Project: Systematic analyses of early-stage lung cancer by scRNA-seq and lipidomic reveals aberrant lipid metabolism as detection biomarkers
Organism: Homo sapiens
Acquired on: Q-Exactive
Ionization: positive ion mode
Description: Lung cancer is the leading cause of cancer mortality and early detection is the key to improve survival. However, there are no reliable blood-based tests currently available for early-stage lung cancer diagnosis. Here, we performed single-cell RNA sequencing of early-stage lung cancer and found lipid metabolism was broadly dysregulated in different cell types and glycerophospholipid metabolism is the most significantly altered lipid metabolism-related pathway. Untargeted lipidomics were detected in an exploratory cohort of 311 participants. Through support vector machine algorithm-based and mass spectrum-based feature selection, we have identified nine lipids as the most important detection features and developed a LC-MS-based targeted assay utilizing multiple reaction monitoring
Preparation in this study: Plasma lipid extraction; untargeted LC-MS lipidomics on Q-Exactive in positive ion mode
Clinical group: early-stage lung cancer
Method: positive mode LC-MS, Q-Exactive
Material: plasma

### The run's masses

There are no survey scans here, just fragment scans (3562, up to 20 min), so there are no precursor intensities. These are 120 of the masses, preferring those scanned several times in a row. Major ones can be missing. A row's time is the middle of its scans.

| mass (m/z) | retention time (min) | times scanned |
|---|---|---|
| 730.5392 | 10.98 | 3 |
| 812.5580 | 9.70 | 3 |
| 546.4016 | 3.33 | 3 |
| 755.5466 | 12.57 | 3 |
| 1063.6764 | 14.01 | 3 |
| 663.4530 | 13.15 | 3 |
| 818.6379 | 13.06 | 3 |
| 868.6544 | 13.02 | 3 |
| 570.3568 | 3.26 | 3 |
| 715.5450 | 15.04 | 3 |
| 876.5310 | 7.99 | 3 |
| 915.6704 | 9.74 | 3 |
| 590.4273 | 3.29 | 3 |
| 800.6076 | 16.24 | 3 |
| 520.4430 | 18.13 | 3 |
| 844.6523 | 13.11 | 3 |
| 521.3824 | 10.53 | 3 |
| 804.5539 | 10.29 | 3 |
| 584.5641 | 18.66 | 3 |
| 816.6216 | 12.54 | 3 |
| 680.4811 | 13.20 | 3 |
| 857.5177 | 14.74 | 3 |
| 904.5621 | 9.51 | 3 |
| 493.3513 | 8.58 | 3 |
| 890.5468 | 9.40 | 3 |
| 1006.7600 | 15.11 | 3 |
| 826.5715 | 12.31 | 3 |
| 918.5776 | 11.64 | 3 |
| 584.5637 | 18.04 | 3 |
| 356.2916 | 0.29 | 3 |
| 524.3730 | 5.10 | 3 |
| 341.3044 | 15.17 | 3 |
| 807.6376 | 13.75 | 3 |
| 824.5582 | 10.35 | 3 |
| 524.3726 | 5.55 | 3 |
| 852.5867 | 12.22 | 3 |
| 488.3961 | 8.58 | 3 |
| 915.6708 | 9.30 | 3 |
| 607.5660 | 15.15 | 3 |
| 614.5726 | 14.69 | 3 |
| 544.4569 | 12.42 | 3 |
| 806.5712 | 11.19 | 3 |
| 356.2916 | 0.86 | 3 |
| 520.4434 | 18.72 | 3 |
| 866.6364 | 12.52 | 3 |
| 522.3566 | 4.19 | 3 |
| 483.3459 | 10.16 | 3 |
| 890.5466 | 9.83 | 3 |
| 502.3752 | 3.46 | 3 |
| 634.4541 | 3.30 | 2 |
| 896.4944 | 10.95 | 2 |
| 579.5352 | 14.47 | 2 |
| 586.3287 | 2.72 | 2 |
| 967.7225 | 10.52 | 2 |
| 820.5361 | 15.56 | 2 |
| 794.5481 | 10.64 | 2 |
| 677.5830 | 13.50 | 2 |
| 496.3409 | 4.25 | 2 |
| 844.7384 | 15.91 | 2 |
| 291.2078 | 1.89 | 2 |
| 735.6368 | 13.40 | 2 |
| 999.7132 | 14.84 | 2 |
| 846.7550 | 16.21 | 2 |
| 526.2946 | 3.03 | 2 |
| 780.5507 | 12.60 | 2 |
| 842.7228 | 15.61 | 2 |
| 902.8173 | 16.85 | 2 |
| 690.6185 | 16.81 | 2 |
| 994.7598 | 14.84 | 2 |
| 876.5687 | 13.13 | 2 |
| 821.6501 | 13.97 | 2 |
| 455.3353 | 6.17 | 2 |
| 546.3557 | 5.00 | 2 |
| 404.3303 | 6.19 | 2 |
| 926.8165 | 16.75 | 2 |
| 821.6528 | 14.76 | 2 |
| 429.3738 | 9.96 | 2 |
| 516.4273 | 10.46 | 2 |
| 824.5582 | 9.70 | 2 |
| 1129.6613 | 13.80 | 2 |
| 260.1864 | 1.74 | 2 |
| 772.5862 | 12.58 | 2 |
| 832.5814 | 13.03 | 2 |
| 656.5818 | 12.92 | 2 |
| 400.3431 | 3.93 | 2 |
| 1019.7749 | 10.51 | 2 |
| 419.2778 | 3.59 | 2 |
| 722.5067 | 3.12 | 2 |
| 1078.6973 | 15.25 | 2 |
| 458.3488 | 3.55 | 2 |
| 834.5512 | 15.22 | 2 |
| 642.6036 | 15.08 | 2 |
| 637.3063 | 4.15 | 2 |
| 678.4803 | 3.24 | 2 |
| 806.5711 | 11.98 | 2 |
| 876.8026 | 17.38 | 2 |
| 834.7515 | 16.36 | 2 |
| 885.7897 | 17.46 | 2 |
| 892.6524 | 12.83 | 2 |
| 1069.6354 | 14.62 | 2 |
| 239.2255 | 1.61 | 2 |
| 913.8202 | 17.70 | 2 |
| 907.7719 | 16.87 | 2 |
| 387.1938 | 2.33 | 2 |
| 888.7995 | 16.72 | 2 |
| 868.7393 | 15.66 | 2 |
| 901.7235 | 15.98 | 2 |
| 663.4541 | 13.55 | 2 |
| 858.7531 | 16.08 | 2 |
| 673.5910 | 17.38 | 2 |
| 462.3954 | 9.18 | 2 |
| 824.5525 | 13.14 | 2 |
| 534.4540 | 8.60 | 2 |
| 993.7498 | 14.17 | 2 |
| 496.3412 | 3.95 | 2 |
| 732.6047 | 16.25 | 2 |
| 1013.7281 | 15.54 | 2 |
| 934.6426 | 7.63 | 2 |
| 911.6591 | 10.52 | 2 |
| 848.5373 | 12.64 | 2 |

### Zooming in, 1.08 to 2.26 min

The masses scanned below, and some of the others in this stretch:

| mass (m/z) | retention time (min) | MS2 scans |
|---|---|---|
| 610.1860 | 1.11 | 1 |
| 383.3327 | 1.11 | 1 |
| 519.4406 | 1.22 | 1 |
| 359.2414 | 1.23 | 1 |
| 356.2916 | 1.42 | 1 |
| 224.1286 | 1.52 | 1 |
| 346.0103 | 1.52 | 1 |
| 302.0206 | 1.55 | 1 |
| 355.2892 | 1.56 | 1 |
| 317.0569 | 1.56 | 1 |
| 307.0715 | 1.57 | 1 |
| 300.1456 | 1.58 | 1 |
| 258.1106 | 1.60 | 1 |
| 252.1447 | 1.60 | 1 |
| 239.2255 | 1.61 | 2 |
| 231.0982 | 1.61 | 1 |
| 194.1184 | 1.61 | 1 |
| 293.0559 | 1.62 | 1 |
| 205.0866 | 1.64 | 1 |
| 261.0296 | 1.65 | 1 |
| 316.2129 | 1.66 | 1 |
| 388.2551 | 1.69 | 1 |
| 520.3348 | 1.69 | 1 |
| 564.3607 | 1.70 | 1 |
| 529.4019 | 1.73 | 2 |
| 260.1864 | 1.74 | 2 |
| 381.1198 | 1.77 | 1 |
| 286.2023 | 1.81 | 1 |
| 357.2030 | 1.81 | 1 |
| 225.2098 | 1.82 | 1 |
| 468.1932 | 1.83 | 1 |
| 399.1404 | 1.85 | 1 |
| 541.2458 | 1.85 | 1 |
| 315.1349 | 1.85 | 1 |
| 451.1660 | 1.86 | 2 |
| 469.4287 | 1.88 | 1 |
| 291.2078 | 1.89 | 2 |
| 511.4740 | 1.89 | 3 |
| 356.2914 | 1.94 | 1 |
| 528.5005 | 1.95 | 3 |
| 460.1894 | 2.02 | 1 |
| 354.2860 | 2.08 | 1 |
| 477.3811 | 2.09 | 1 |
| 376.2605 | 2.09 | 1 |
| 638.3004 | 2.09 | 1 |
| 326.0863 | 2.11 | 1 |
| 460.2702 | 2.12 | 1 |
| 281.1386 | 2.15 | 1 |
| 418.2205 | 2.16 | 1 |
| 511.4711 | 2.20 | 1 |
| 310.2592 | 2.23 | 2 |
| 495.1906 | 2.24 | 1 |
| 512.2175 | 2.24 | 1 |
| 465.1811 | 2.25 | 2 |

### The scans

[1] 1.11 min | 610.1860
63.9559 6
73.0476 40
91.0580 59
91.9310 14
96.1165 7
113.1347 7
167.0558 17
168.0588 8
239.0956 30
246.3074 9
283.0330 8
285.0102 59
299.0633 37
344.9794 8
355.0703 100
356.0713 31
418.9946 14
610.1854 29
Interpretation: Likely siloxane background ion. Confidence 0.95.

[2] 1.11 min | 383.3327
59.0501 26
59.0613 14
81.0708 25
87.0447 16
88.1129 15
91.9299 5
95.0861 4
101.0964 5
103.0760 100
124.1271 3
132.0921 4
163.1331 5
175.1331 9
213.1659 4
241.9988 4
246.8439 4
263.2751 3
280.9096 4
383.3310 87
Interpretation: The ion is C27H43O+. A better scan would help confirm this. Much of the strong signal is not assigned to this ion.

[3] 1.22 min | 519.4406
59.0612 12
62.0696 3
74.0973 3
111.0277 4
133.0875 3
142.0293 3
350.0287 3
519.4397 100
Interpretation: The ion is C31H60NaO4+. This ion alone may not settle the call.

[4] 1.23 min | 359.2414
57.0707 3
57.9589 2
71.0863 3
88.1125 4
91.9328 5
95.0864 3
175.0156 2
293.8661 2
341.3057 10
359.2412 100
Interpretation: The ion is C17H36NaO6+. This ion alone may not settle the call.

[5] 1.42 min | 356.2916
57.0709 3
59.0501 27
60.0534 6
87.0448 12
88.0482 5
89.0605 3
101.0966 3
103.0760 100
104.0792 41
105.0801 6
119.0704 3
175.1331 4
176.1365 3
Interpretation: Low-mass fragments fit 87.0448 C4H7O2+, 59.0501 C3H7O+. Formula: undetermined. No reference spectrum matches.

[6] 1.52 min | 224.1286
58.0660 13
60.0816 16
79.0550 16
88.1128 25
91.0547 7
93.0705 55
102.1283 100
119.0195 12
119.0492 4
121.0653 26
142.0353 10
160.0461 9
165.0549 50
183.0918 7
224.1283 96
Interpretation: The ion is C12H18NO3+. Confidence 1.00.
Peaks: m/z 58.0660 C3H8N+; m/z 60.0816 C3H10N+; m/z 79.0550 C6H7+; m/z 88.1128 C5H14N+; m/z 91.0547 C7H7+; m/z 93.0705 C7H9+; m/z 119.0492 C8H7O+; m/z 121.0653 C8H9O+; m/z 165.0549 C9H9O3+ (loss of C3H9N); m/z 224.1283 C12H18NO3+ (precursor)

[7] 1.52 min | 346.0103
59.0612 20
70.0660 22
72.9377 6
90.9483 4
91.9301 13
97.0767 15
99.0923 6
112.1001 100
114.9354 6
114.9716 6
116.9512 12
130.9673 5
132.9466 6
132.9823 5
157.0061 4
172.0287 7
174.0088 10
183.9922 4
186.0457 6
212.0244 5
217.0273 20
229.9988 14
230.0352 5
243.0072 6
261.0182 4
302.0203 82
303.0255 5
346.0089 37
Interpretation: Neutral losses: CO2 to 302.0203. Low-mass fragments fit 99.0923 C5H11N2+, 97.0767 C5H9N2+, 70.0660 C4H8N+, 59.0612 C2H7N2+. Formula: undetermined. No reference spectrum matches.

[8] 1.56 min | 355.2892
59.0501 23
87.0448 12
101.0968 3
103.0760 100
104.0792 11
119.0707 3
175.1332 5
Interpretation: C17H40NO6+; most likely C17H36O6 as [M+NH4]+. No structure assigned. What was isolated is the M+1 isotope of that ion. Confidence 0.80.

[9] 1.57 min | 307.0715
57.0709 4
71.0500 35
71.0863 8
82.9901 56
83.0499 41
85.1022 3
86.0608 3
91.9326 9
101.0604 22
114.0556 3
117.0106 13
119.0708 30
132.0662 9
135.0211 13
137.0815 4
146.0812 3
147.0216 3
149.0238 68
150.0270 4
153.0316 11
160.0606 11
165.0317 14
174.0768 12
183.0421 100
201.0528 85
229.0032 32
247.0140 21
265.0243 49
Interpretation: Neutral losses: C3H6 to 265.0243. Low-mass fragments fit 132.0662 C5H10NO3+, 119.0708 C5H11O3+, 71.0863 C5H11+, 71.0500 C4H7O+. Formula: undetermined. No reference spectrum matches.

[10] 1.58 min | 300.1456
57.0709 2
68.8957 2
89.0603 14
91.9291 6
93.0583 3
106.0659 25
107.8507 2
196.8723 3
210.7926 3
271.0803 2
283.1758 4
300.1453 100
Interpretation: Low-mass fragments fit 106.0659 C7H8N+, 89.0603 C4H9O2+, 57.0709 C4H9+. Formula candidates: C14H22NO6+ 0.24. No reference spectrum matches.

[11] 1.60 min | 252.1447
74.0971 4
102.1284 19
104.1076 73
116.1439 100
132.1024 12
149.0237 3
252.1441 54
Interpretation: C10H22NO6+; most likely C10H22NO6 as [M]+. No structure assigned. A better scan would help confirm this. Confidence 0.74.
Peaks: m/z 74.0971 C4H12N+; m/z 102.1284 C6H16N+; m/z 104.1076 C5H14NO+; m/z 116.1439 C7H18N+; m/z 132.1024 C6H14NO2+; m/z 252.1441 C10H22NO6+ (precursor)
Candidates for C10H22NO6 [M]+, with the chance of each: C[N+](C)(C)CCOC(=O)C(O)C(O)C(O)CO (in silico): 0.14; none of these: 0.86

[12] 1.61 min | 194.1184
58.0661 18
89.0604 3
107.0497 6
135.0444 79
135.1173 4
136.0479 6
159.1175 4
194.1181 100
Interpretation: [M]+ of C11H16NO2; best candidate, uncertain: (4-carboxyphenyl)methyl-trimethylazanium, C[N+](C)(C)Cc1ccc(C(=O)O)cc1. Confidence 0.56.
Peaks: m/z 58.0661 C3H8N+; m/z 107.0497 C7H7O+ (loss of C4H9NO); m/z 135.0444 C8H7O2+ (loss of C3H9N); m/z 135.1173 C10H15+ (loss of CHNO2); m/z 194.1181 C11H16NO2+ (precursor)
Candidates for C11H16NO2 [M]+, with the chance of each: (4-carboxyphenyl)methyl-trimethylazanium, C[N+](C)(C)Cc1ccc(C(=O)O)cc1: 0.56; (3-carboxyphenyl)methyl-trimethylazanium, C[N+](C)(C)Cc1cccc(C(=O)O)c1: 0.06; none of these: 0.38

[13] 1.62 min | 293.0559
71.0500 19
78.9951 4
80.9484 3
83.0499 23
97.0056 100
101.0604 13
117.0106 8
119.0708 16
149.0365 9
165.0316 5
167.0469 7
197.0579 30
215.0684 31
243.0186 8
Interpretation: C7H19O8P2+; most likely C7H18O8P2 as [M+H]+. No structure assigned. Confidence 0.89. Class: Organic phosphonic acids and derivatives. A better scan would help confirm this.
Peaks: m/z 71.0500 C4H7O+; m/z 83.0499 C5H7O+; m/z 97.0056 CH6O3P+; m/z 101.0604 C5H9O2+; m/z 119.0708 C5H11O3+; m/z 149.0365 C5H10O3P+; m/z 165.0316 C5H10O4P+; m/z 167.0469 C5H12O4P+; m/z 197.0579 C6H14O5P+ (loss of CH5O3P); m/z 243.0186 C6H13O6P2+
Candidates for C7H18O8P2 [M+H]+, with the chance of each: CP(=O)(O)OCC(CO)(CO)COP(C)(=O)O: 0.37; none of these: 0.63

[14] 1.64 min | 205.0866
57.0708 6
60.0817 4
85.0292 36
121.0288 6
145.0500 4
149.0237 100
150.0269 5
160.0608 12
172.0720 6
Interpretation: Best ion formula, uncertain: C12H13O3+. Confidence 0.82.
Peaks: m/z 57.0708 C4H9+; m/z 85.0292 C4H5O2+; m/z 121.0288 C7H5O2+ (loss of C5H8O); m/z 149.0237 C8H5O3+ (loss of C4H8)
Candidates for C12H14O4 [M+H-H2O]+, with the chance of each: Diethyl phthalate, CCOC(=O)c1ccccc1C(=O)OCC: 0.14; Monobutyl phthalate, CCCCOC(=O)c1ccccc1C(=O)O: 0.03; none of these: 0.83

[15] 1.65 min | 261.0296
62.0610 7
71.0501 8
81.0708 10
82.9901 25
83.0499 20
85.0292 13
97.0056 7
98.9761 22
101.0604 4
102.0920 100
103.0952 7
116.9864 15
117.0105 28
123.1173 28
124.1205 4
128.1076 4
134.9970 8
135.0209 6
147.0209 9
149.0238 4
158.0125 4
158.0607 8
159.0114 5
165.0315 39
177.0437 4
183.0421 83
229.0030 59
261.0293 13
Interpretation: Likely metal adduct ion. Confidence 0.51.

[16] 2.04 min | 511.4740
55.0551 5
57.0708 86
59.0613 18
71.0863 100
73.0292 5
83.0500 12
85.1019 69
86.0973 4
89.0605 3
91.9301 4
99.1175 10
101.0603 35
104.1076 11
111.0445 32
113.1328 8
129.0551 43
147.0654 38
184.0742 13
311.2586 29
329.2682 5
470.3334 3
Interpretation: The ion is C32H63O4+. Confidence 0.99. Class: Fatty Acyls.
Peaks: m/z 55.0551 C4H7+; m/z 57.0708 C4H9+; m/z 71.0863 C5H11+; m/z 73.0292 C3H5O2+; m/z 83.0500 C5H7O+; m/z 85.1019 C6H13+; m/z 99.1175 C7H15+; m/z 101.0603 C5H9O2+; m/z 111.0445 C6H7O2+; m/z 113.1328 C8H17+; m/z 129.0551 C6H9O3+; m/z 147.0654 C6H11O4+; m/z 311.2586 C19H35O3+; m/z 329.2682 C19H37O4+

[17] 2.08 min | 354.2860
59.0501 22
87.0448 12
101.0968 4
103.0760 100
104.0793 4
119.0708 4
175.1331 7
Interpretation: C17H40NO6+; most likely C17H36O6 as [M+NH4]+. No structure assigned. Confidence 0.95. Class: Organooxygen compounds.
Peaks: m/z 59.0501 C3H7O+; m/z 87.0448 C4H7O2+; m/z 103.0760 C5H11O2+; m/z 175.1331 C9H19O3+
Candidates for C17H36O6 [M+NH4]+, with the chance of each: CCCCOCCOCCOCOCCOCCOCCCC: 0.42; none of these: 0.58

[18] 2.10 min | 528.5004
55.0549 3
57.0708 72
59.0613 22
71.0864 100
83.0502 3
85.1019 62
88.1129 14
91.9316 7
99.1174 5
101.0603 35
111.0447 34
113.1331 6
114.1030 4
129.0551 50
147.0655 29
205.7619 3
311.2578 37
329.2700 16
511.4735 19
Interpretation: The ion is C32H66NO4+. Confidence 0.95. Class: Fatty Acyls.
Peaks: m/z 57.0708 C4H9+; m/z 71.0864 C5H11+; m/z 85.1019 C6H13+; m/z 99.1174 C7H15+; m/z 101.0603 C5H9O2+; m/z 111.0447 C6H7O2+; m/z 113.1331 C8H17+; m/z 129.0551 C6H9O3+; m/z 147.0655 C6H11O4+; m/z 329.2700 C19H37O4+; m/z 511.4735 C32H63O4+ (loss of NH3)

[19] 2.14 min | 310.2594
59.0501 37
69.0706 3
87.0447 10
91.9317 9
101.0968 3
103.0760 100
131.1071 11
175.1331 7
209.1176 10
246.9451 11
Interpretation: C15H36NO5+; most likely C15H32O5 as [M+NH4]+. No structure assigned. Confidence 0.97. Class: Organooxygen compounds.
Peaks: m/z 59.0501 C3H7O+; m/z 87.0447 C4H7O2+; m/z 103.0760 C5H11O2+; m/z 131.1071 C7H15O2+
Candidates for C15H32O5 [M+NH4]+, with the chance of each: CCCCOCCOCCOCOCCOCCCC (in silico): 0.19; none of these: 0.81

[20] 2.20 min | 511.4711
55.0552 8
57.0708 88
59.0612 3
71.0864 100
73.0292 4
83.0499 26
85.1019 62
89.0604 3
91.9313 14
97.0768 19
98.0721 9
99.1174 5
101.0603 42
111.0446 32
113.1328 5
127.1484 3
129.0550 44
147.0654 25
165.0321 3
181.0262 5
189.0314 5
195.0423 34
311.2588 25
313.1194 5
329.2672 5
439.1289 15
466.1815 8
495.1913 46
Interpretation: The ion is C32H63O4+. Confidence 0.93. Class: Fatty Acyls.
Peaks: m/z 55.0552 C4H7+; m/z 57.0708 C4H9+; m/z 71.0864 C5H11+; m/z 73.0292 C3H5O2+; m/z 83.0499 C5H7O+; m/z 85.1019 C6H13+; m/z 99.1174 C7H15+; m/z 101.0603 C5H9O2+; m/z 111.0446 C6H7O2+; m/z 113.1328 C8H17+; m/z 129.0550 C6H9O3+; m/z 147.0654 C6H11O4+; m/z 311.2588 C19H35O3+

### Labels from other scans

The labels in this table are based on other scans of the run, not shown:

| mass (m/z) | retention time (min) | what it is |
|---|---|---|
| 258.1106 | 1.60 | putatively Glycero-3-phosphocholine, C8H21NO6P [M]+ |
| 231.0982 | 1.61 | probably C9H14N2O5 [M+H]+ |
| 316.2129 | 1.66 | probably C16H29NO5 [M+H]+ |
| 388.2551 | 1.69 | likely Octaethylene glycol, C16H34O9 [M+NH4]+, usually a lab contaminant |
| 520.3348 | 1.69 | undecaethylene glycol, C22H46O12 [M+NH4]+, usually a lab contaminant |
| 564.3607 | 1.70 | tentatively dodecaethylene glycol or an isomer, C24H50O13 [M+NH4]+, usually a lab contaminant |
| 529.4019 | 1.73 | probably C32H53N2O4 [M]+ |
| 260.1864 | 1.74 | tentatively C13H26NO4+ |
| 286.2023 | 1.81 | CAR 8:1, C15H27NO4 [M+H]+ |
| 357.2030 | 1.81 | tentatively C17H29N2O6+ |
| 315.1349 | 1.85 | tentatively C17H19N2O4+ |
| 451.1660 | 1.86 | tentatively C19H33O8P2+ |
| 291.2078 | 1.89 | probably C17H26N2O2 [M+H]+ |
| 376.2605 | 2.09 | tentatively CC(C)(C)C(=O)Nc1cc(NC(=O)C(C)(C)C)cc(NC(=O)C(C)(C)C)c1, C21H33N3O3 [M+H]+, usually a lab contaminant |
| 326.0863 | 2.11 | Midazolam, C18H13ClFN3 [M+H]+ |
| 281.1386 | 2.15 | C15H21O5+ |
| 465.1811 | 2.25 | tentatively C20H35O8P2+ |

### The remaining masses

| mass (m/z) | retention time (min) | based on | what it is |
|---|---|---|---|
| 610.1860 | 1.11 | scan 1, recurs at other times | probably a siloxane background ion (perhaps background, or a peak's tail) |
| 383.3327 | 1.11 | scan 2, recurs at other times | probably C27H43O+ (the spectrum may be mixed) (perhaps background, or a peak's tail) |
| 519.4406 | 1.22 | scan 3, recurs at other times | probably C31H60NaO4+ (perhaps background, or a peak's tail) |
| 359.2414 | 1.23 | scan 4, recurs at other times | probably C17H36NaO6+ (perhaps background, or a peak's tail) |
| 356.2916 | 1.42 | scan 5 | unknown |
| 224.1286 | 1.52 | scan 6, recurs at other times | C12H18NO3+ (perhaps background, or a peak's tail) |
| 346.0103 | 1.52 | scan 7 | unknown |
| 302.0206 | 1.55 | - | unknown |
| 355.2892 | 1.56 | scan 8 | perhaps an isotope peak of C17H40NO6+ |
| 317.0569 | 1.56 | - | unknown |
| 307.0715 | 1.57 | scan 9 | unknown |
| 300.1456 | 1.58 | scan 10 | unknown |
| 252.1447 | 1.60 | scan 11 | probably C10H22NO6 [M]+ |
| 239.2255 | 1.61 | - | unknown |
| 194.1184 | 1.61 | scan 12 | tentatively (4-carboxyphenyl)methyl-trimethylazanium, C11H16NO2 [M]+, usually a lab contaminant |
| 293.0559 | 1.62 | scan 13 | probably C7H18O8P2 [M+H]+ |
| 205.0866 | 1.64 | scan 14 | tentatively C12H13O3+ |
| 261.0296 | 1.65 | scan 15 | probably a metal adduct ion |
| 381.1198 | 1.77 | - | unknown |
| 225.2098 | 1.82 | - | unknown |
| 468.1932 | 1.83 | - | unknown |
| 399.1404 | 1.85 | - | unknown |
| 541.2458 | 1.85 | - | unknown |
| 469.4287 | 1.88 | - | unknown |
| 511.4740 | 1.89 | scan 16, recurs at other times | C32H63O4+ (perhaps background, or a peak's tail) |
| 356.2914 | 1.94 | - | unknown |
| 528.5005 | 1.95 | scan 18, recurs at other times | C32H66NO4+ (perhaps background, or a peak's tail) |
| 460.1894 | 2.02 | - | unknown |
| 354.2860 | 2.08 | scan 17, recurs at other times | probably C17H36O6 [M+NH4]+ (perhaps background, or a peak's tail) |
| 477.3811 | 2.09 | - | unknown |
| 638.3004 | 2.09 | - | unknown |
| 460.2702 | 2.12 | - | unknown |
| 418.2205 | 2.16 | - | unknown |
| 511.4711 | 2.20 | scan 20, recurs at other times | C32H63O4+ (perhaps background, or a peak's tail) |
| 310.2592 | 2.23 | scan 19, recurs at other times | probably C15H32O5 [M+NH4]+ (perhaps background, or a peak's tail) |
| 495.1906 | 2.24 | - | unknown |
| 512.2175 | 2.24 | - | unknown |